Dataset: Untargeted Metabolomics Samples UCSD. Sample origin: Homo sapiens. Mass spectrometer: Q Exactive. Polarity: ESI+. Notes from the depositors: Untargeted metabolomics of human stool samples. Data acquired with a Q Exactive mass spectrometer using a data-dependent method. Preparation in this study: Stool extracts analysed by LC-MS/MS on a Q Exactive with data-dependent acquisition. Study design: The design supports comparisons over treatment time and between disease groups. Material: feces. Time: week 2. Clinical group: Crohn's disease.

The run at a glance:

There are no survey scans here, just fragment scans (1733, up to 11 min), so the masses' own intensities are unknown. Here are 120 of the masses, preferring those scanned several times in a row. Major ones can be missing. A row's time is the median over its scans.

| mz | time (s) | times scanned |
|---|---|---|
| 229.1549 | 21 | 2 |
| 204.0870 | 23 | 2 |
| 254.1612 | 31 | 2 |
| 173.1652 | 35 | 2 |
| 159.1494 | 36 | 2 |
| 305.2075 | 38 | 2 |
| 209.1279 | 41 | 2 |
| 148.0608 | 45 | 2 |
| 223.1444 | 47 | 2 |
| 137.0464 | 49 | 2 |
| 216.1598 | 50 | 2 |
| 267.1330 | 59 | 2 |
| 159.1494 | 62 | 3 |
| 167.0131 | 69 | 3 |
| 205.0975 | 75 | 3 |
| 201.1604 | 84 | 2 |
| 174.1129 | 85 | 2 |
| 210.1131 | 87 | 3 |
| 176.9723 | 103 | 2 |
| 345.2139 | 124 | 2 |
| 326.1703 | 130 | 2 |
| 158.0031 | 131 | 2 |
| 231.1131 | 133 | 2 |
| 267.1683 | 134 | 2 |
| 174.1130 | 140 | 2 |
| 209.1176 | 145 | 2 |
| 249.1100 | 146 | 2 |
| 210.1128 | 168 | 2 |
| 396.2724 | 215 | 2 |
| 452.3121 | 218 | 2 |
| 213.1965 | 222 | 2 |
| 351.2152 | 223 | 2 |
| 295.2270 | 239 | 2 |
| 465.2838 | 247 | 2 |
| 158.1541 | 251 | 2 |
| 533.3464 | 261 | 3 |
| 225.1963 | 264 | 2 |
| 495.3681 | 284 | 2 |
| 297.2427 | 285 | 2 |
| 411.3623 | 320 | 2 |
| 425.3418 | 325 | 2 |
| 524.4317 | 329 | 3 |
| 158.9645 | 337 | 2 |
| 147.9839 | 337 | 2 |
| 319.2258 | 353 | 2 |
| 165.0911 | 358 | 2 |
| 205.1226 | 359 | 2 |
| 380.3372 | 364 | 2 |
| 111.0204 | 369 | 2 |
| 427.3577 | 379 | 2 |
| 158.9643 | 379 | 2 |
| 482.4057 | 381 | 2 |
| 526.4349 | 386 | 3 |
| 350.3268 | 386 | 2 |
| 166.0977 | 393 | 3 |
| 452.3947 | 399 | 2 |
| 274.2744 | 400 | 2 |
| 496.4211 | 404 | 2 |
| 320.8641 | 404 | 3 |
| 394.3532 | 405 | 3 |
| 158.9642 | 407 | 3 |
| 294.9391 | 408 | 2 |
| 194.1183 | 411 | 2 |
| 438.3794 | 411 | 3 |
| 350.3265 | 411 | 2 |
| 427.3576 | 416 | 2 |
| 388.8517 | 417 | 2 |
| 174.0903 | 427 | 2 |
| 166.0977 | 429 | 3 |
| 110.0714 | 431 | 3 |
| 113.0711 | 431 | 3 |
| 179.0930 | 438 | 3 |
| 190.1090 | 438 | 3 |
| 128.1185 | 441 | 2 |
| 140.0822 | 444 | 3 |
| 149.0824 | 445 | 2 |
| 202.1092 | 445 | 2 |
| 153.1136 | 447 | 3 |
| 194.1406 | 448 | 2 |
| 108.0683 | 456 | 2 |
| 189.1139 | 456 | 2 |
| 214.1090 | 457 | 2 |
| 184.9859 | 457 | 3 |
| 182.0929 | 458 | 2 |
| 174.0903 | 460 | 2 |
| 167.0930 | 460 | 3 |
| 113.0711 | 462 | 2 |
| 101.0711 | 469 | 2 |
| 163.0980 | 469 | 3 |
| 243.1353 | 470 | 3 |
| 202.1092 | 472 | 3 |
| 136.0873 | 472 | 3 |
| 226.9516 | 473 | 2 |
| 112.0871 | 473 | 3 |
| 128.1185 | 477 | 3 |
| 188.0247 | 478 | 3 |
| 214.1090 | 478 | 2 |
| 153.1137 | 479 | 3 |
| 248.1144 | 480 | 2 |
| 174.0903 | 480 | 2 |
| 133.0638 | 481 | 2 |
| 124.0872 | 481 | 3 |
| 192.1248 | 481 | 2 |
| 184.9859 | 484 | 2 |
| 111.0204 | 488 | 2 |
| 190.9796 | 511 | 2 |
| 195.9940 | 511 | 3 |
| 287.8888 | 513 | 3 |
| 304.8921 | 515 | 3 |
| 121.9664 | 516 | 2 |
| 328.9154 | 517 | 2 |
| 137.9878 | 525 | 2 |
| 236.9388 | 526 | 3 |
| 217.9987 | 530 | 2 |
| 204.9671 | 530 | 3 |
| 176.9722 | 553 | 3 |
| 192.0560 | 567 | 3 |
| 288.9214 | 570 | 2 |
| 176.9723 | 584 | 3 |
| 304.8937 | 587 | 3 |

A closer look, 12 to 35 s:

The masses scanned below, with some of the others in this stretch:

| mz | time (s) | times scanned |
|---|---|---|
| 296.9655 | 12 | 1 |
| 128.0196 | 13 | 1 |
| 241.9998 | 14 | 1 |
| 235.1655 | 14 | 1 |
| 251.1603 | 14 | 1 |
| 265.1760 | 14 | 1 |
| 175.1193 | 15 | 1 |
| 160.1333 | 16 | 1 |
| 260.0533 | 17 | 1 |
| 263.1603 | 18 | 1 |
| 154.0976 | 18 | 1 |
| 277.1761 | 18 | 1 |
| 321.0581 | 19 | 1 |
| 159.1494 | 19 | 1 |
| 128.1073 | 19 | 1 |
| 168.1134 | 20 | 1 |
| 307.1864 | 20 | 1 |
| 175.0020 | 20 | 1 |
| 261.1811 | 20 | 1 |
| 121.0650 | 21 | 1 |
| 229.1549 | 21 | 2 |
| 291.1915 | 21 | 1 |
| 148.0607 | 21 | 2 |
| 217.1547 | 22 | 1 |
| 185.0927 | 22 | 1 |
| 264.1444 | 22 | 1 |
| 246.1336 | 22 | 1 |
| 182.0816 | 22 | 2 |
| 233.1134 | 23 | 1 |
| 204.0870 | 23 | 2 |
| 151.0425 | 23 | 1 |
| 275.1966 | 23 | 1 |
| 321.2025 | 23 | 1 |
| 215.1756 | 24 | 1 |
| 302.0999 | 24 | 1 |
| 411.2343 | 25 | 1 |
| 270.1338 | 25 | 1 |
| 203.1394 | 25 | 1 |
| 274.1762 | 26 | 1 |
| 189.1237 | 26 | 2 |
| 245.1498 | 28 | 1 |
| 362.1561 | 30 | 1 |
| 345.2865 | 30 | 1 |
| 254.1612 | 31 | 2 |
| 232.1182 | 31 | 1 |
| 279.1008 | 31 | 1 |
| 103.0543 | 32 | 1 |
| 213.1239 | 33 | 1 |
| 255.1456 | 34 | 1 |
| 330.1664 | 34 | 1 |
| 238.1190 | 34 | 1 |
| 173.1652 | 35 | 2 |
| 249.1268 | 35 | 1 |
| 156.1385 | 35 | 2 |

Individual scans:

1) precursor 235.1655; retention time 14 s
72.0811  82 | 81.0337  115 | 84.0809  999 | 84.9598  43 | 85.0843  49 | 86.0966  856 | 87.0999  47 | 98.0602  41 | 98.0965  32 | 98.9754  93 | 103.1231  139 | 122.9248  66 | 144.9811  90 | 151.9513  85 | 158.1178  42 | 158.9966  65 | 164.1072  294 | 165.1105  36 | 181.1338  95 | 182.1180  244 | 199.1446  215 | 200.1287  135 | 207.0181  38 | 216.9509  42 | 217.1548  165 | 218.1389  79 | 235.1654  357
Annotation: C10H23N2O4+; most likely C10H22N2O4 as [M+H]+. No structure assigned. Estimated probability 0.96. Class: Organooxygen compounds.
Structure candidates for C10H22N2O4 [M+H]+, most likely first: 1-(5-aminopentylamino)-3,4,5-trihydroxypentan-2-one, NCCCCCNCC(=O)C(O)C(O)CO, p=39%; NCCCCCNCC1OC(O)C(O)C1O (in silico), p=3%; other, p=58%
Fragment ions: 72.0811: C4H10N+; 81.0337: C5H5O+; 84.0809: C5H10N+; 86.0966: C5H12N+; 98.0602: C5H8NO+; 103.1231: C5H15N2+; 158.1178: C8H16NO2+; 164.1072: C10H14NO+; 181.1338: C10H17N2O+; 182.1180: C10H16NO2+; 199.1446: C10H19N2O2+; 200.1287: C10H18NO3+; 217.1548: C10H21N2O3+; 218.1389: C10H20NO4+; 235.1654: C10H23N2O4+ (precursor)

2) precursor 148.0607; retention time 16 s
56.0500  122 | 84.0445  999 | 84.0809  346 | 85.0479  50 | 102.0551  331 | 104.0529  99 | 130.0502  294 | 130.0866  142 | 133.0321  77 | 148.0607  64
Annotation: [M+H]+ of C5H9NO4: glutamic acid, NC(CCC(=O)O)C(=O)O. Estimated probability 0.99.
Structure candidates for C5H9NO4 [M+H]+, most likely first: glutamic acid, NC(CCC(=O)O)C(=O)O, p=99%; other, p=1%
Fragment ions: 56.0500: C3H6N+; 84.0445: C4H6NO+; 102.0551: C4H8NO2+; 130.0502: C5H8NO3+; 148.0607: C5H10NO4+ (precursor)

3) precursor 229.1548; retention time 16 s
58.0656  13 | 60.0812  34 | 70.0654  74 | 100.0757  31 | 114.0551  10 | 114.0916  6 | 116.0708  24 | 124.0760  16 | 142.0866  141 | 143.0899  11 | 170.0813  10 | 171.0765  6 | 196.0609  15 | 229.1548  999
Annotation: Composition C11H21N2O3+; not identified further. Estimated probability 0.99.
Fragment ions: 58.0656: C3H8N+; 60.0812: C3H10N+; 70.0654: C4H8N+; 100.0757: C5H10NO+; 114.0551: C5H8NO2+; 114.0916: C6H12NO+; 116.0708: C5H10NO2+; 124.0760: C7H10NO+; 142.0866: C7H12NO2+; 170.0813: C8H12NO3+; 171.0765: C7H11N2O3+; 229.1548: C11H21N2O3+ (precursor)

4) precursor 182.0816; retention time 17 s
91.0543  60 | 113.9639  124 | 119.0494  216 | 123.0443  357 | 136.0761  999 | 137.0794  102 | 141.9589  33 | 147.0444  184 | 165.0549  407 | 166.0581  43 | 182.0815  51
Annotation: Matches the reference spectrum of Tyrosine. Formula C9H11NO3, ion [M+H]+, structure NC(Cc1ccc(O)cc1)C(=O)O.
Fragment ions: 91.0543: C7H7+; 119.0494: C8H7O+; 123.0443: C7H7O2+; 136.0761: C8H10NO+; 147.0444: C9H7O2+; 165.0549: C9H9O3+; 182.0815: C9H12NO3+ (precursor)

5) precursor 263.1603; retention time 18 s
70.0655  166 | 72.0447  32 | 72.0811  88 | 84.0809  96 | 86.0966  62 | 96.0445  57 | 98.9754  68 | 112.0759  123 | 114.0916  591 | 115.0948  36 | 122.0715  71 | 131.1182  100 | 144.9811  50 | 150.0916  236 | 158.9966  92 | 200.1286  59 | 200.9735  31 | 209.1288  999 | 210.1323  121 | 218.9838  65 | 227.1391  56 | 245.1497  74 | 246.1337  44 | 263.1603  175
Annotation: C11H23N2O5+; most likely C11H22N2O5 as [M+H]+. No structure assigned. Estimated probability 0.89.
Structure candidates for C11H22N2O5 [M+H]+, most likely first: CC(=O)NCCCCNCC(=O)C(O)C(O)CO (in silico), p=10%; other, p=90%
Fragment ions: 70.0655: C4H8N+; 72.0811: C4H10N+; 84.0809: C5H10N+; 86.0966: C5H12N+; 96.0445: C5H6NO+; 112.0759: C6H10NO+; 114.0916: C6H12NO+; 131.1182: C6H15N2O+; 150.0916: C9H12NO+; 200.1286: C10H18NO3+; 209.1288: C11H17N2O2+; 227.1391: C11H19N2O3+; 245.1497: C11H21N2O4+; 246.1337: C11H20NO5+; 263.1603: C11H23N2O5+ (precursor)

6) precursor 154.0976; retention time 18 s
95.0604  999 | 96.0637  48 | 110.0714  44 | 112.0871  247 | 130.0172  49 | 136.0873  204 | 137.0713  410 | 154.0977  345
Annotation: [M+H]+ of C7H11N3O: N-Acetylhistamine, CC(=O)NCCc1c[nH]cn1. Estimated probability 0.92.
Structure candidates for C7H11N3O [M+H]+, most likely first: N-Acetylhistamine, CC(=O)NCCc1c[nH]cn1, p=92%; other, p=8%
Fragment ions: 95.0604: C5H7N2+; 110.0714: C5H8N3+; 112.0871: C5H10N3+; 136.0873: C7H10N3+; 137.0713: C7H9N2O+; 154.0977: C7H12N3O+ (precursor)

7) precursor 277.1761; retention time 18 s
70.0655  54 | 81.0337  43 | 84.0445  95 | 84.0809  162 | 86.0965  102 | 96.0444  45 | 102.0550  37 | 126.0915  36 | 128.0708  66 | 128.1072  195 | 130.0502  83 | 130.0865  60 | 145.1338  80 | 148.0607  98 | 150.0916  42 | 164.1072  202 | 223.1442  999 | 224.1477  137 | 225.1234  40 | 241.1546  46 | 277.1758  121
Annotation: C12H25N2O5+; most likely C12H24N2O5 as [M+H]+. No structure assigned. Estimated probability 0.96.
Structure candidates for C12H24N2O5 [M+H]+, most likely first: CC(=O)NCCCCCNCC(=O)C(O)C(O)CO (in silico), p=15%; CC(=O)NCCCCCNCC1(O)OCC(O)C1O (in silico), p=5%; other, p=80%
Fragment ions: 70.0655: C4H8N+; 81.0337: C5H5O+; 84.0445: C4H6NO+; 84.0809: C5H10N+; 86.0965: C5H12N+; 96.0444: C5H6NO+; 128.0708: C6H10NO2+; 128.1072: C7H14NO+; 130.0502: C5H8NO3+; 130.0865: C6H12NO2+; 145.1338: C7H17N2O+; 148.0607: C5H10NO4+; 150.0916: C9H12NO+; 164.1072: C10H14NO+; 223.1442: C12H19N2O2+; 241.1546: C12H21N2O3+; 277.1758: C12H25N2O5+ (precursor)

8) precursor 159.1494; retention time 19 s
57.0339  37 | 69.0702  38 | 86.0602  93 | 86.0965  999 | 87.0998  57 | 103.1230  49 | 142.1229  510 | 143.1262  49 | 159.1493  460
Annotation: C3:0 Cadaverine, C8H18N2O, [M+H]+, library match (level 2). SMILES CCC(=O)NCCCCCN.
Fragment ions: 57.0339: C3H5O+; 69.0702: C5H9+; 86.0602: C4H8NO+; 86.0965: C5H12N+; 103.1230: C5H15N2+; 142.1229: C8H16NO+; 159.1493: C8H19N2O+ (precursor)

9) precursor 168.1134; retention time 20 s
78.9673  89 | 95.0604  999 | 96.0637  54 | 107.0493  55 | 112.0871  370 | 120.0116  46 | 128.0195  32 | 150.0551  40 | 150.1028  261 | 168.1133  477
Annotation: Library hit: CCC(=O)NCCc1c[nH]cn1; C8H13N3O; [M+H]+.
Fragment ions: 95.0604: C5H7N2+; 107.0493: C7H7O+; 112.0871: C5H10N3+; 150.1028: C8H12N3+; 168.1133: C8H14N3O+ (precursor)

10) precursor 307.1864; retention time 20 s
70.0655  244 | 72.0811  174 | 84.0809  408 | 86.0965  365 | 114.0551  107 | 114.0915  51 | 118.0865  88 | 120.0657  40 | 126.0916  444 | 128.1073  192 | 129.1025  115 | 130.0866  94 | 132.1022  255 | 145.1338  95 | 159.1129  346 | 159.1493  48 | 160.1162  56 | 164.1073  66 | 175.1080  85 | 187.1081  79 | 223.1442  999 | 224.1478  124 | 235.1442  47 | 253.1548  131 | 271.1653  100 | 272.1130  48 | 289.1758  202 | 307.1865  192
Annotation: C13H27N2O6+; most likely C13H26N2O6 as [M+H]+. No structure assigned. Estimated probability 0.98.
Structure candidates for C13H26N2O6 [M+H]+, most likely first: CC(=O)NCCCCCNCC(=O)C(O)C(O)C(O)CO (in silico), p=22%; other, p=78%
Fragment ions: 70.0655: C4H8N+; 72.0811: C4H10N+; 84.0809: C5H10N+; 86.0965: C5H12N+; 114.0551: C5H8NO2+; 114.0915: C6H12NO+; 118.0865: C5H12NO2+; 120.0657: C4H10NO3+; 126.0916: C7H12NO+; 128.1073: C7H14NO+; 129.1025: C6H13N2O+; 130.0866: C6H12NO2+; 132.1022: C6H14NO2+; 145.1338: C7H17N2O+; 159.1129: C7H15N2O2+; 159.1493: C8H19N2O+; 164.1073: C10H14NO+; 175.1080: C7H15N2O3+; 187.1081: C8H15N2O3+; 223.1442: C12H19N2O2+; 235.1442: C13H19N2O2+; 253.1548: C13H21N2O3+; 271.1653: C13H23N2O4+; 289.1758: C13H25N2O5+; 307.1865: C13H27N2O6+ (precursor)

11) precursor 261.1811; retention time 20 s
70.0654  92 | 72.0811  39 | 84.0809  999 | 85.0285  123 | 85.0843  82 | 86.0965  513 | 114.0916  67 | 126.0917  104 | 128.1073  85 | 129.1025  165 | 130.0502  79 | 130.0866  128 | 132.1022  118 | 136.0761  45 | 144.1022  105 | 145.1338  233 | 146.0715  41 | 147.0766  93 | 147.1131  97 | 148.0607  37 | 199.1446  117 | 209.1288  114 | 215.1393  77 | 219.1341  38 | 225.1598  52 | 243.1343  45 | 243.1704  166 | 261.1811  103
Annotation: Level 3: related to the [M+H]+ ion of Lysyl-Isoleucine, CCC(C)C(NC(=O)C(N)CCCCN)C(=O)O, with +O -HN (+0.9840 Da). Ion C12H25N2O4+, neutral C12H24N2O4. Treat the relationship as a lead only.
Fragment ions: 70.0654: C4H8N+; 72.0811: C4H10N+; 84.0809: C5H10N+; 85.0285: C4H5O2+; 86.0965: C5H12N+; 129.1025: C6H13N2O+; 130.0502: C5H8NO3+; 130.0866: C6H12NO2+; 132.1022: C6H14NO2+; 144.1022: C7H14NO2+; 147.0766: C5H11N2O3+; 147.1131: C6H15N2O2+; 148.0607: C5H10NO4+; 243.1704: C12H23N2O3+; 261.1811: C12H25N2O4+ (precursor)

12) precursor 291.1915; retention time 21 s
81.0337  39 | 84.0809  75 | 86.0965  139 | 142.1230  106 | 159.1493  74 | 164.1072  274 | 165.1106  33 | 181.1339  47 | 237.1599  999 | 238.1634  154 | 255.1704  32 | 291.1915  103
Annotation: Ion formula probably C13H27N2O5+. Estimated probability 0.51.
Structure candidates for C13H26N2O5 [M+H]+, most likely first: CCC(=O)NCCCCCNCC(=O)C(O)C(O)CO (in silico), p=13%; other, p=87%
Fragment ions: 84.0809: C5H10N+; 86.0965: C5H12N+; 142.1230: C8H16NO+; 159.1493: C8H19N2O+; 164.1072: C10H14NO+; 181.1339: C10H17N2O+; 237.1599: C13H21N2O2+; 291.1915: C13H27N2O5+ (precursor)

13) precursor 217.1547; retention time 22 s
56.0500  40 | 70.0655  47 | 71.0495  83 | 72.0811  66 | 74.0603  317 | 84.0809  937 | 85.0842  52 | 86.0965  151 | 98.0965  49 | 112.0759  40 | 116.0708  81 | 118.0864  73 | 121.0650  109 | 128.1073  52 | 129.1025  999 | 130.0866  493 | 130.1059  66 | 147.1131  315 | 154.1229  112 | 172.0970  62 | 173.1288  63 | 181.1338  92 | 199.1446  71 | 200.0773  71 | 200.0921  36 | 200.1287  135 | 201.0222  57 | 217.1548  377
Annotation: Level 3: C10H20N2O3 | [M+H]+ | Lys-C4:0 or isomer | CCCC(=O)NC(CCCCN)C(=O)O Could also be C4:0 N-Acyl Lysine (CCCC(=O)NCCCCC(N)C(=O)O).
Fragment ions: 56.0500: C3H6N+; 70.0655: C4H8N+; 71.0495: C4H7O+; 72.0811: C4H10N+; 74.0603: C3H8NO+; 84.0809: C5H10N+; 86.0965: C5H12N+; 112.0759: C6H10NO+; 116.0708: C5H10NO2+; 129.1025: C6H13N2O+; 130.0866: C6H12NO2+; 147.1131: C6H15N2O2+; 154.1229: C9H16NO+; 181.1338: C10H17N2O+; 199.1446: C10H19N2O2+; 200.1287: C10H18NO3+; 217.1548: C10H21N2O3+ (precursor)

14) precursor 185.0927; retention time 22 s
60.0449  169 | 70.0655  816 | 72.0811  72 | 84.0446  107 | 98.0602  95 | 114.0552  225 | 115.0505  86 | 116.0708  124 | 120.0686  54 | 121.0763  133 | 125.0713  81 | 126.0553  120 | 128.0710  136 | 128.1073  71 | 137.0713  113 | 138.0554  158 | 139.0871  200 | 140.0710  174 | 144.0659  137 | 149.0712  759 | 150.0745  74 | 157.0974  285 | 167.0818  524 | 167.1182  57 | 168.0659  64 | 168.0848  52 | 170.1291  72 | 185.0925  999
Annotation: Composition C8H13N2O3+; not identified further. Estimated probability 1.00.
Fragment ions: 60.0449: C2H6NO+; 70.0655: C4H8N+; 72.0811: C4H10N+; 84.0446: C4H6NO+; 98.0602: C5H8NO+; 114.0552: C5H8NO2+; 115.0505: C4H7N2O2+; 116.0708: C5H10NO2+; 121.0763: C7H9N2+; 125.0713: C6H9N2O+; 126.0553: C6H8NO2+; 128.0710: C6H10NO2+; 137.0713: C7H9N2O+; 138.0554: C7H8NO2+; 139.0871: C7H11N2O+; 140.0710: C7H10NO2+; 144.0659: C6H10NO3+; 149.0712: C8H9N2O+; 157.0974: C7H13N2O2+; 167.0818: C8H11N2O2+; 168.0659: C8H10NO3+; 185.0925: C8H13N2O3+ (precursor)

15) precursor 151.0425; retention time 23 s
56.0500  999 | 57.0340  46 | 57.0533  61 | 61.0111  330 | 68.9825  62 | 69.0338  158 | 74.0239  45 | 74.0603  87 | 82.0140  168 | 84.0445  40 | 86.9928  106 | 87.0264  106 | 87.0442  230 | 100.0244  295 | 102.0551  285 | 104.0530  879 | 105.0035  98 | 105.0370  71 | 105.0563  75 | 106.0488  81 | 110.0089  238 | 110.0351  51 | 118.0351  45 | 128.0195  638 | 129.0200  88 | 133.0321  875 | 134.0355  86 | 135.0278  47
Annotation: C5H11O3S+; most likely C5H10O3S as [M+H]+. No structure assigned. Some main peaks are unassigned, so the spectrum may be mixed.

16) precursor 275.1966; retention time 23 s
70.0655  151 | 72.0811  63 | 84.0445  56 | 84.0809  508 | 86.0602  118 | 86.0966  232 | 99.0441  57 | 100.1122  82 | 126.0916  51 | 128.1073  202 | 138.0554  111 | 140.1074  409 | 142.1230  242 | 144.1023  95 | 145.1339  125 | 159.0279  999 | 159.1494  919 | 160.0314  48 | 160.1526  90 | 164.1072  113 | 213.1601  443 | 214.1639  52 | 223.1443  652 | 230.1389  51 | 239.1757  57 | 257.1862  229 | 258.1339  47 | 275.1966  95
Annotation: C13H27N2O4+; most likely C13H26N2O4 as [M+H]+. No structure assigned. Estimated probability 0.82.
Fragment ions: 70.0655: C4H8N+; 72.0811: C4H10N+; 84.0445: C4H6NO+; 84.0809: C5H10N+; 86.0602: C4H8NO+; 86.0966: C5H12N+; 99.0441: C5H7O2+; 100.1122: C6H14N+; 126.0916: C7H12NO+; 128.1073: C7H14NO+; 138.0554: C7H8NO2+; 140.1074: C8H14NO+; 142.1230: C8H16NO+; 144.1023: C7H14NO2+; 145.1339: C7H17N2O+; 159.1494: C8H19N2O+; 164.1072: C10H14NO+; 213.1601: C11H21N2O2+; 223.1443: C12H19N2O2+; 230.1389: C11H20NO4+; 239.1757: C13H23N2O2+; 257.1862: C13H25N2O3+; 275.1966: C13H27N2O4+ (precursor)

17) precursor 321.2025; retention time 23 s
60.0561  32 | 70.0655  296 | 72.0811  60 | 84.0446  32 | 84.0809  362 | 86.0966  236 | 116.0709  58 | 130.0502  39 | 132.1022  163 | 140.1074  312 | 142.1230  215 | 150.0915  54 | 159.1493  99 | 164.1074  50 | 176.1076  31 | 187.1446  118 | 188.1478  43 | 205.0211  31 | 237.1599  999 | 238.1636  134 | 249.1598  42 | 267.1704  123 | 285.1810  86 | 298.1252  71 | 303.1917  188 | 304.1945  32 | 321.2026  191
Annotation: C14H29N2O6+; most likely C14H28N2O6 as [M+H]+. No structure assigned. Estimated probability 0.95.
Structure candidates for C14H28N2O6 [M+H]+, most likely first: CCC(=O)NCCCCCNCC(=O)C(O)C(O)C(O)CO (in silico), p=20%; other, p=80%
Fragment ions: 70.0655: C4H8N+; 72.0811: C4H10N+; 84.0809: C5H10N+; 86.0966: C5H12N+; 116.0709: C5H10NO2+; 132.1022: C6H14NO2+; 140.1074: C8H14NO+; 142.1230: C8H16NO+; 150.0915: C9H12NO+; 159.1493: C8H19N2O+; 164.1074: C10H14NO+; 187.1446: C9H19N2O2+; 237.1599: C13H21N2O2+; 249.1598: C14H21N2O2+; 267.1704: C14H23N2O3+; 285.1810: C14H25N2O4+; 303.1917: C14H27N2O5+; 321.2026: C14H29N2O6+ (precursor)

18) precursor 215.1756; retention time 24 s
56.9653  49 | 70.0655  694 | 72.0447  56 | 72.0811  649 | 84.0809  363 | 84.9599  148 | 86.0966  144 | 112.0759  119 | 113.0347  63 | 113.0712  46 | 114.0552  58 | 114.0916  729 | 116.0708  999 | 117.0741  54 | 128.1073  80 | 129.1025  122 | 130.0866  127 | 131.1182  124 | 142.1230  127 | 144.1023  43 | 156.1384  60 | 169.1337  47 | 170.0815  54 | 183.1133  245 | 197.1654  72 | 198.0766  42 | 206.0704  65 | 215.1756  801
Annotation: Composition C11H23N2O2+; not identified further. Estimated probability 1.00.
Fragment ions: 70.0655: C4H8N+; 72.0447: C3H6NO+; 72.0811: C4H10N+; 84.0809: C5H10N+; 86.0966: C5H12N+; 112.0759: C6H10NO+; 113.0712: C5H9N2O+; 114.0552: C5H8NO2+; 114.0916: C6H12NO+; 116.0708: C5H10NO2+; 128.1073: C7H14NO+; 129.1025: C6H13N2O+; 130.0866: C6H12NO2+; 131.1182: C6H15N2O+; 142.1230: C8H16NO+; 144.1023: C7H14NO2+; 156.1384: C9H18NO+; 169.1337: C9H17N2O+; 197.1654: C11H21N2O+; 215.1756: C11H23N2O2+ (precursor)

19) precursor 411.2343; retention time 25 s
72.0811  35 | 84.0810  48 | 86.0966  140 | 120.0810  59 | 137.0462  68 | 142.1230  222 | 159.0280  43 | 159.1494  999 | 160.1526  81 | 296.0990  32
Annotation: Fragments with one fitting formula: 159.1494 C8H19N2O+, 142.1230 C8H16NO+, 137.0462 C5H5N4O+, 120.0810 C8H10N+, 86.0966 C5H12N+. Candidate ion formulas, none certain: C17H35N2O9+, score 0.24. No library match.

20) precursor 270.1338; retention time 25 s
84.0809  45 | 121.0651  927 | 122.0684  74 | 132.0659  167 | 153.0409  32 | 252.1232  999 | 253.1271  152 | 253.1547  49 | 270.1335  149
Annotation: C13H20NO5+; most likely C13H19NO5 as [M+H]+. No structure assigned. Estimated probability 0.98.
Fragment ions: 84.0809: C5H10N+; 121.0651: C8H9O+; 132.0659: C5H10NO3+; 252.1232: C13H18NO4+; 270.1335: C13H20NO5+ (precursor)

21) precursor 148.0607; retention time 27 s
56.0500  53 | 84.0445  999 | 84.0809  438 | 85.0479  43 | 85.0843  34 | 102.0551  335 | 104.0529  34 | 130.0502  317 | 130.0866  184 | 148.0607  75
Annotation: Composition C5H10NO4+; not identified further. May be an in-source fragment. Estimated probability 1.00.
Fragment ions: 56.0500: C3H6N+; 84.0445: C4H6NO+; 102.0551: C4H8NO2+; 130.0502: C5H8NO3+; 148.0607: C5H10NO4+ (precursor)

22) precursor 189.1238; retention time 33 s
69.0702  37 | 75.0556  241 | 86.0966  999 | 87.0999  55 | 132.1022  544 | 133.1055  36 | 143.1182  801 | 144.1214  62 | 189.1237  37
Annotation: C8H17N2O3+; most likely C8H16N2O3 as [M+H]+. No structure assigned. Estimated probability 0.97.
Structure candidates for C8H16N2O3 [M+H]+, most likely first: Gly-Ile, CCC(C)C(NC(=O)CN)C(=O)O, p=15%; Gly-Leu, CC(C)CC(NC(=O)CN)C(=O)O, p=12%; other, p=73%
Fragment ions: 75.0556: C2H7N2O+; 86.0966: C5H12N+; 132.1022: C6H14NO2+; 143.1182: C7H15N2O+; 189.1237: C8H17N2O3+ (precursor)

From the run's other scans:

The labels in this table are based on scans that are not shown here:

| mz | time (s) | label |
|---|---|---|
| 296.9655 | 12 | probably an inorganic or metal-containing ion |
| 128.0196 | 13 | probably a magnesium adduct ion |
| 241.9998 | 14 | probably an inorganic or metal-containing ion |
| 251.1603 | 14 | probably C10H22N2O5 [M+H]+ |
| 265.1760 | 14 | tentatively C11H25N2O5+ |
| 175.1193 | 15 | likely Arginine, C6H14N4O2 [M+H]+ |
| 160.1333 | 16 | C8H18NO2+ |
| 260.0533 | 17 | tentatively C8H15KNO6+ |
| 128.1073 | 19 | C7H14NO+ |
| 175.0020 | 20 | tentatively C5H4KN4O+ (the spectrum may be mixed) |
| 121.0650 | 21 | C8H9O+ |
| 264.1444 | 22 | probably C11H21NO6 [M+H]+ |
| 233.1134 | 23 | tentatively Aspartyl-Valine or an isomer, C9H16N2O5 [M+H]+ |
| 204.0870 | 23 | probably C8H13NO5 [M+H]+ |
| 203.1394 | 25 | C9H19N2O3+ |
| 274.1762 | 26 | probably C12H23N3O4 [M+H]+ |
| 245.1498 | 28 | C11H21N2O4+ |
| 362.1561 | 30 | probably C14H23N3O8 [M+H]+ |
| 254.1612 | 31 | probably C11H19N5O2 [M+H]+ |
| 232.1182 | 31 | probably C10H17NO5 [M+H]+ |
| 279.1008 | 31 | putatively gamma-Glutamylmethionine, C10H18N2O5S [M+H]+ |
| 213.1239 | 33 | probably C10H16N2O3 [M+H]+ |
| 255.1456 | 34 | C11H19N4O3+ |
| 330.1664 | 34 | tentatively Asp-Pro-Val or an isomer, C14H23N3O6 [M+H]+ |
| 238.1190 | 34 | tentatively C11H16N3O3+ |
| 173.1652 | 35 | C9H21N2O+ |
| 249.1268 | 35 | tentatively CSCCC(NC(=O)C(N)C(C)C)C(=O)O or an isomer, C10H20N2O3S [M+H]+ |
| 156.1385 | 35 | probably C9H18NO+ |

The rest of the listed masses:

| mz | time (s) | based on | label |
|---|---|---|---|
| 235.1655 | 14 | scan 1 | probably C10H22N2O4 [M+H]+ |
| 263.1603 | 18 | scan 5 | probably C11H22N2O5 [M+H]+ |
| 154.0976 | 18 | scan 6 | N-Acetylhistamine, C7H11N3O [M+H]+ |
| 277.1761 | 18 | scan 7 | probably C12H24N2O5 [M+H]+ |
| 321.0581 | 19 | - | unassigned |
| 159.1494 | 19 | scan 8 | putatively C3:0 Cadaverine, C8H18N2O [M+H]+ |
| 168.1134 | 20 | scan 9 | putatively CCC(=O)NCCc1c[nH]cn1, C8H13N3O [M+H]+ |
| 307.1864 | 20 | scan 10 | probably C13H26N2O6 [M+H]+ |
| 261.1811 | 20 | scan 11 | probably C12H24N2O4 [M+H]+ |
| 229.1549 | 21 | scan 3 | C11H21N2O3+ |
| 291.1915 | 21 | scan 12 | tentatively C13H27N2O5+ |
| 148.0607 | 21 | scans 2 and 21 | glutamic acid, C5H9NO4 [M+H]+ |
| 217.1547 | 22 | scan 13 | tentatively Lys-C4:0 or an isomer, C10H20N2O3 [M+H]+ |
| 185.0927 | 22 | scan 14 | C8H13N2O3+ |
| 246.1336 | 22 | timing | probably [M+H-NH3]+ of the molecule that gives 263.1603 (C11H22N2O5) |
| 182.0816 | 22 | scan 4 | putatively Tyrosine, C9H11NO3 [M+H]+ |
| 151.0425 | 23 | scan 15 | probably C5H10O3S [M+H]+ (the spectrum may be mixed) |
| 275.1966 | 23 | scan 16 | probably C13H26N2O4 [M+H]+ |
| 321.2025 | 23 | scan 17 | probably C14H28N2O6 [M+H]+ |
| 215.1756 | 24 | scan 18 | C11H23N2O2+ |
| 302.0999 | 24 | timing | probably [M+K]+ of the molecule that gives 264.1444 (C11H21NO6) |
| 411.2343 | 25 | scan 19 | unassigned |
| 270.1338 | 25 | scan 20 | probably C13H19NO5 [M+H]+ |
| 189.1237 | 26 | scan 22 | probably C8H16N2O3 [M+H]+ |
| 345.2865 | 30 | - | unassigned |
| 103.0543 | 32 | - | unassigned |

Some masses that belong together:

- At 18 s, 2 masses probably come from one molecule, C11H22N2O5: 263.1603 [M+H]+ and 246.1336 [M+H-NH3]+.
- At 22 s, 2 masses probably come from one molecule, C11H21NO6: 264.1444 [M+H]+ and 302.0999 [M+K]+.